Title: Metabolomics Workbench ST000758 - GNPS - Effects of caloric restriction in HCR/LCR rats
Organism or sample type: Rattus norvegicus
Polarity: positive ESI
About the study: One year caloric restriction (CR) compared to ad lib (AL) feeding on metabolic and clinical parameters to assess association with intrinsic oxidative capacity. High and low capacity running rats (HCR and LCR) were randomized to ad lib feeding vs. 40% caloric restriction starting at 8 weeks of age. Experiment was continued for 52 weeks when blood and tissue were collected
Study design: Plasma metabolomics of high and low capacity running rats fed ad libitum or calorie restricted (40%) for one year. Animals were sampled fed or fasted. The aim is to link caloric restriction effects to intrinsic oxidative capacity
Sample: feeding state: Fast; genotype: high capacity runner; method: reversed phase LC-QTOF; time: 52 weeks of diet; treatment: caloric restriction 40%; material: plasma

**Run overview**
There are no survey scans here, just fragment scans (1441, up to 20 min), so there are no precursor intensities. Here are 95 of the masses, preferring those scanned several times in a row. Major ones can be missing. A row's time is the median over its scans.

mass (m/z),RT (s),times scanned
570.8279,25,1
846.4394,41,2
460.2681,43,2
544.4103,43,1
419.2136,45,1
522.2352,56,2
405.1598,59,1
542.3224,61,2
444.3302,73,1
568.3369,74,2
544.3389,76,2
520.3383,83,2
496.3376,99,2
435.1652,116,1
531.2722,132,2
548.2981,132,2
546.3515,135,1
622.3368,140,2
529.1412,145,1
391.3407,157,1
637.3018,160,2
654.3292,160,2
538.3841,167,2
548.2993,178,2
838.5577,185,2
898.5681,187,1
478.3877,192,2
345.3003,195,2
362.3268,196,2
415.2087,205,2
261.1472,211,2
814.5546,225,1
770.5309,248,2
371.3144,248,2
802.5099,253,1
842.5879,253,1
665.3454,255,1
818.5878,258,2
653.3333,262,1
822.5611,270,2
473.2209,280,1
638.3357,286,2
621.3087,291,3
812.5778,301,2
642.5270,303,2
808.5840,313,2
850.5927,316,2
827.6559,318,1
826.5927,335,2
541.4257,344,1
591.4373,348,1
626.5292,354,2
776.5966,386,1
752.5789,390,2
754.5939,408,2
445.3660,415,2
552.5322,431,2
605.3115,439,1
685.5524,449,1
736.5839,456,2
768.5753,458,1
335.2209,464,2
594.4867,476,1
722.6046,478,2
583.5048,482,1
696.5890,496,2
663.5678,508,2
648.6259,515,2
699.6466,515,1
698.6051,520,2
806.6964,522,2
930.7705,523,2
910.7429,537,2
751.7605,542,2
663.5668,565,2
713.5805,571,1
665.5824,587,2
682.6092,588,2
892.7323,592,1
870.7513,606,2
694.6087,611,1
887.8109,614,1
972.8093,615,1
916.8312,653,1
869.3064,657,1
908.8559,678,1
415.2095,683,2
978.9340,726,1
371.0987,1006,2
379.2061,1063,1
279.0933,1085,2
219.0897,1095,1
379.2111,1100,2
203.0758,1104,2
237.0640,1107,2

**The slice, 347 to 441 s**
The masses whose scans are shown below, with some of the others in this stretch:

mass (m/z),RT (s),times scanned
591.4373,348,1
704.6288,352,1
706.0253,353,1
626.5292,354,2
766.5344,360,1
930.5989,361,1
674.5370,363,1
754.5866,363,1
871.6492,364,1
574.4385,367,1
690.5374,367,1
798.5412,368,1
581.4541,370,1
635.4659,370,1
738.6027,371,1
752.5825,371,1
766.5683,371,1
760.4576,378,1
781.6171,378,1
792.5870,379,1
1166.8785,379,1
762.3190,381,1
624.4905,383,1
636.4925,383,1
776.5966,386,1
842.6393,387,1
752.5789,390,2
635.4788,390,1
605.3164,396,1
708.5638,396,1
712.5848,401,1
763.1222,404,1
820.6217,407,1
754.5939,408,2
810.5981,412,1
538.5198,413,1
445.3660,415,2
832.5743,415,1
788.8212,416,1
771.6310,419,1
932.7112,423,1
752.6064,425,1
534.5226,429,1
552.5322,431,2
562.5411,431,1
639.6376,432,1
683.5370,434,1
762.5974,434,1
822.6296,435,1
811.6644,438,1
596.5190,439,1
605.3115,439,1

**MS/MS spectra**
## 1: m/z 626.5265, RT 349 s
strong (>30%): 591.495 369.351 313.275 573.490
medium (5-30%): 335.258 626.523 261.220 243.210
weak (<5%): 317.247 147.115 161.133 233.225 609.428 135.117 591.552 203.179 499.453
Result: Ion C37H72NO6+, likely [M+NH4]+ of C37H68O6; structure open.
Peak assignments: 591.495 C37H67O5+; 573.490 C37H65O4+; 335.258 C21H35O3+; 317.247 C21H33O2+; 313.275 C19H37O3+; 261.220 C18H29O+; 243.210 C18H27+

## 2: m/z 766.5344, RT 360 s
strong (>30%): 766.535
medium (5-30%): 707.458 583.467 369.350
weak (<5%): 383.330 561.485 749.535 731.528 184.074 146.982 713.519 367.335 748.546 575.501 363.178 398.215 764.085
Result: Tentative composition C41H78NNaO8P+.
Peak assignments: 766.535 C41H78NNaO8P+ (precursor); 707.458 C38H69NaO8P+; 146.982 C2H5NaO4P+

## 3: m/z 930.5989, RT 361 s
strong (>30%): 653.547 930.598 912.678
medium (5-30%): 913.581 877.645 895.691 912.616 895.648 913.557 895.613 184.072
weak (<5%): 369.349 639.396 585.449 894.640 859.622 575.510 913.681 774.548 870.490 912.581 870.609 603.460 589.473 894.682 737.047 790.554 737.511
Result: Level 3: PI 40:5 | C49H85O13P | [M+NH4]+.
Peak assignments: 930.598 C49H89NO13P+ (precursor); 913.581 C49H86O13P+; 369.349 C27H45+

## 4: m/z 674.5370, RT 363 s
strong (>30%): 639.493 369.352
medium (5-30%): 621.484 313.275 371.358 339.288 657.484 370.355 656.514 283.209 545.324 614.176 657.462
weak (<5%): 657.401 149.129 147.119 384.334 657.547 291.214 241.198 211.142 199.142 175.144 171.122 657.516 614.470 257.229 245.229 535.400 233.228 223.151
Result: Tentative composition C39H73NNaO6+. This ion alone may not settle the call.
Peak assignments: 313.275 C19H37O3+

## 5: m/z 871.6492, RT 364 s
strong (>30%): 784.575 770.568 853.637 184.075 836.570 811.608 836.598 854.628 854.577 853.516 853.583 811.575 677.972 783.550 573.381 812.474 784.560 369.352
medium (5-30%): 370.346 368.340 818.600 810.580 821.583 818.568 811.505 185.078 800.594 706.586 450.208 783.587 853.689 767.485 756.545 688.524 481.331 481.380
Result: Probably PC 40:4;O, C48H88NO9P, as [M+NH4]+.
Peak assignments: 854.628 C48H89NO9P+; 800.594 C48H83NO6P+; 783.550 C44H80O9P+; 770.568 C43H81NO8P+; 370.346 C26H44N+; 369.352 C27H45+

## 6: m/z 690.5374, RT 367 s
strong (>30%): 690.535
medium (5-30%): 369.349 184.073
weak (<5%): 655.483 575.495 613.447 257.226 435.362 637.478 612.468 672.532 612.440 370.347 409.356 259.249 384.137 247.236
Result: Level 3: PC O-30:1 | C38H76NO7P | [M+H]+. Only the total of carbons and double bonds is known.
Peak assignments: 435.362 C24H52O4P+; 369.349 C27H45+; 257.226 C19H29+; 184.073 C5H15NO4P+

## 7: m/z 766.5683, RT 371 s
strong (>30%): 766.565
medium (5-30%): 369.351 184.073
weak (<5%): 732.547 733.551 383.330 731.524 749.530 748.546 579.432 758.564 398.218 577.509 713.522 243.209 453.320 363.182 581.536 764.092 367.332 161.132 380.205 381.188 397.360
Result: Level 3: PC O-36:5 | C44H80NO7P | [M+H]+. Only the total of carbons and double bonds is known.
Peak assignments: 383.330 C27H43O+; 369.351 C27H45+; 184.073 C5H15NO4P+

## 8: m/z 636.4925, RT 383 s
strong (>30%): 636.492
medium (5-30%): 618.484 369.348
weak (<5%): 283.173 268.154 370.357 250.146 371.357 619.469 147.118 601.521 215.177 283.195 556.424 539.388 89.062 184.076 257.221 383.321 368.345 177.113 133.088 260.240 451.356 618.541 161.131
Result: Neutral losses: NH3 to 619.469, H2O to 618.484. Formula candidates: C36H66N3O6+ 0.61. If right, neutral C36H65N3O6, [M+H]+. If C36H66N3O6+: assigned ions: 619.469 C36H63N2O6+, 618.484 C36H64N3O5+, 451.356 C26H47N2O4+, 369.348 C22H45N2O2+, 268.154 C14H22NO4+, 257.221 C14H29N2O2+, 250.146 C14H20NO3+, 215.177 C11H23N2O2+, 184.076 C12H10NO+, 147.118 C11H15+.

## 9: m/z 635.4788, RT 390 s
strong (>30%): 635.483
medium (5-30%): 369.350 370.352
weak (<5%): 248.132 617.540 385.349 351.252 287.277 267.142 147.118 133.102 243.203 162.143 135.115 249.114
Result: Fragments with one fitting formula: 147.118 C11H15+, 133.102 C10H13+.

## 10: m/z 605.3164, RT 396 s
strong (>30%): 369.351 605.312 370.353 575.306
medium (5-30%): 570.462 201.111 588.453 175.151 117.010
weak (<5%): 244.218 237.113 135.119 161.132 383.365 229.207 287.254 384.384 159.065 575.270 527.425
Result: Tentative composition C33H51O6P2+. The call may need more than this one scan.
Ranked candidates for C33H50O6P2 [M+H]+: Bis (2,4-di-tert-butylphenyl) pentaerythritol diphosphite, CC(C)(C)c1ccc(OP2OCC3(CO2)COP(Oc2ccc(C(C)(C)C)cc2C(C)(C)C)OC3)c(C(C)(C)C)c1 (0.51); none of these (0.49)
Peak assignments: 605.312 C33H51O6P2+ (precursor); 575.306 C32H49O5P2+; 369.351 C27H45+

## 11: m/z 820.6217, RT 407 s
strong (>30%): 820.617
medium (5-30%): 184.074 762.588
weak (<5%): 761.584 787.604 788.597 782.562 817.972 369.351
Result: ether phosphatidylcholine; PC O-40:6; C48H86NO7P; [M+H]+.
Peak assignments: 820.617 C48H87NO7P+ (precursor); 788.597 C47H83NO6P+; 762.588 C45H81NO6P+; 761.584 C46H82O6P+; 184.074 C5H15NO4P+

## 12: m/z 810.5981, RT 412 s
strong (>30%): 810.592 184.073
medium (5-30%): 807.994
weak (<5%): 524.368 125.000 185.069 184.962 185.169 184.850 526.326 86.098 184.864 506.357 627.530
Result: Fragments are those of a phosphatidylcholine. Mass fits PC 38:4, C46H84NO8P, as [M+H]+.
Peak assignments: 526.326 C28H49NO6P+; 524.368 C26H55NO7P+; 184.073 C5H15NO4P+; 125.000 C2H6O4P+

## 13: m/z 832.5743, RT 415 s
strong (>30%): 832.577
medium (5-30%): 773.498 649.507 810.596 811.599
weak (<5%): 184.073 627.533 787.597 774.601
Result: Comes out with scan 12, and together they fit one molecule, C46H84NO8P, as [M+H]+ there and [M+Na]+ here. So this ion is probably C46H84NNaO8P+.

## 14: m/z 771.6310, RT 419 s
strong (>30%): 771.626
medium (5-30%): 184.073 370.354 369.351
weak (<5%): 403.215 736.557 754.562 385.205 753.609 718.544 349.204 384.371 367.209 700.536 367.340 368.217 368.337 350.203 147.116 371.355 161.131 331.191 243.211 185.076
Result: [M+H]+ of SM 39:2;O2, C44H87N2O6P (rule-based lipid annotation).
Peak assignments: 184.073 C5H15NO4P+

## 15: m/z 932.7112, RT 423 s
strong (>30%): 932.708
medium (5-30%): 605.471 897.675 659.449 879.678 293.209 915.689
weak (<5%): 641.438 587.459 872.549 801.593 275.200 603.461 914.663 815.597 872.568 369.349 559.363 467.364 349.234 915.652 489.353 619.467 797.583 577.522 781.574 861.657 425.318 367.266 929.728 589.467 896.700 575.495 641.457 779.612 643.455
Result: Neutral losses: NH3 to 915.689, H2O + NH3 to 897.675.

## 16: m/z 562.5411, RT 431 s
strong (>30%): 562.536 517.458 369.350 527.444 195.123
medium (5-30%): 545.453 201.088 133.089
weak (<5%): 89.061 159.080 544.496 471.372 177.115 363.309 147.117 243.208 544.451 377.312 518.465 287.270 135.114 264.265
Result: Tentative composition C33H72NO5+. Some main peaks are unassigned, so the spectrum may be mixed.

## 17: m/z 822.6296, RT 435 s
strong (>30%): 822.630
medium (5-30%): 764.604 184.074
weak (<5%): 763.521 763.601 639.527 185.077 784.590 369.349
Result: Level 3: PC O-40:5 | C48H88NO7P | [M+H]+.
Peak assignments: 822.630 C48H89NO7P+ (precursor); 763.601 C46H84O6P+; 184.074 C5H15NO4P+

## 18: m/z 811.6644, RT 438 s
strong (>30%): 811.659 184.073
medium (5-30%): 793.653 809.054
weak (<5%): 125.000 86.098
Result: Fragments are those of a sphingomyelin. Mass fits SM 42:3;O2, C47H91N2O6P, as [M+H]+.
Peak assignments: 793.653 C47H90N2O5P+; 184.073 C5H15NO4P+; 125.000 C2H6O4P+

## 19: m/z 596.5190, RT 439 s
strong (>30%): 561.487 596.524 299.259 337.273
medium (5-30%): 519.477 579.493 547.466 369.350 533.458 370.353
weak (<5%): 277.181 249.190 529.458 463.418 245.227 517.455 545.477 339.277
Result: DG 15:0_18:2, C36H66O5, [M+NH4]+; diacylglycerol by its class-specific fragments.
Peak assignments: 596.524 C36H70NO5+ (precursor); 561.487 C36H65O4+; 533.458 C34H61O4+; 519.477 C34H63O3+; 337.273 C21H37O3+; 299.259 C18H35O3+

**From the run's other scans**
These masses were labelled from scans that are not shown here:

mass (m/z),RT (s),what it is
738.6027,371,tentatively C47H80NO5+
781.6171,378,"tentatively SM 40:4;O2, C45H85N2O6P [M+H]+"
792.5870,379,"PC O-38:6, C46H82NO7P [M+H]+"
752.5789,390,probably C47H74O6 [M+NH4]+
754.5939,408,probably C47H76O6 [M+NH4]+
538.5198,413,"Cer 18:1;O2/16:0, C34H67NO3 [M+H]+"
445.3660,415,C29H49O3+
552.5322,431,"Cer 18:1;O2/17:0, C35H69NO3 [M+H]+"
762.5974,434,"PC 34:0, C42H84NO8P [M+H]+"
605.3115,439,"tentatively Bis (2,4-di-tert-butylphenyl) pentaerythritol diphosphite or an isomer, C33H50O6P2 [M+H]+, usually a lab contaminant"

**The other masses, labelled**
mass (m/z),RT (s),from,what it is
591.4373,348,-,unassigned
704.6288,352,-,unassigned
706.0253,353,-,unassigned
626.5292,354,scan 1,probably C37H68O6 [M+NH4]+
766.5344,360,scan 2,tentatively C41H78NNaO8P+
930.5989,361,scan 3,"PI 40:5, C49H85O13P [M+NH4]+"
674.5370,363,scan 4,tentatively C39H73NNaO6+
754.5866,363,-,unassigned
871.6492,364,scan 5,"likely PC 40:4;O, C48H88NO9P [M+NH4]+"
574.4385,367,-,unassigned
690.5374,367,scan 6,"PC O-30:1, C38H76NO7P [M+H]+"
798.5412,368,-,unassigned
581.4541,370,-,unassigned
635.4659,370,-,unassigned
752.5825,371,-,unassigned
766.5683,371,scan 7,"PC O-36:5, C44H80NO7P [M+H]+"
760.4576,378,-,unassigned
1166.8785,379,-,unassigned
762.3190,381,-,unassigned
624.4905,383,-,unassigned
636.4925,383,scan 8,unassigned
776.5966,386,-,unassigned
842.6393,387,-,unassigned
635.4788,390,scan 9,unassigned
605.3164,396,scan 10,tentatively C33H51O6P2+
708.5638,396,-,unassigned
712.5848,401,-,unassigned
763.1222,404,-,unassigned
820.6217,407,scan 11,"PC O-40:6, C48H86NO7P [M+H]+"
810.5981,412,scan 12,"PC 38:4, C46H84NO8P [M+H]+"
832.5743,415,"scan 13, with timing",probably [M+Na]+ of the molecule that gives 810.5981 (PC 38:4)
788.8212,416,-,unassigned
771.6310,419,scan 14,"SM 39:2;O2, C44H87N2O6P [M+H]+"
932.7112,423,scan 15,unassigned
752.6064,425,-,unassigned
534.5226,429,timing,probably [M+H-H2O]+ of the molecule that gives 552.5322 (Cer 18:1;O2/17:0)
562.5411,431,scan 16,tentatively C33H72NO5+ (the spectrum may be mixed)
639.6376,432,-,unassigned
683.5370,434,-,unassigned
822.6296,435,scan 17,"PC O-40:5, C48H88NO7P [M+H]+"
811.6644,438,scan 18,"SM 42:3;O2, C47H91N2O6P [M+H]+"
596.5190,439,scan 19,"DG 15:0_18:2, C36H66O5 [M+NH4]+"

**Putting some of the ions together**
- At 412 s, 2 masses probably come from one molecule, PC 38:4 (C46H84NO8P): 810.5981 [M+H]+ and 832.5743 [M+Na]+.
- At 431 s, 2 masses probably come from one molecule, Cer 18:1;O2/17:0 (C35H69NO3): 552.5322 [M+H]+ and 534.5226 [M+H-H2O]+.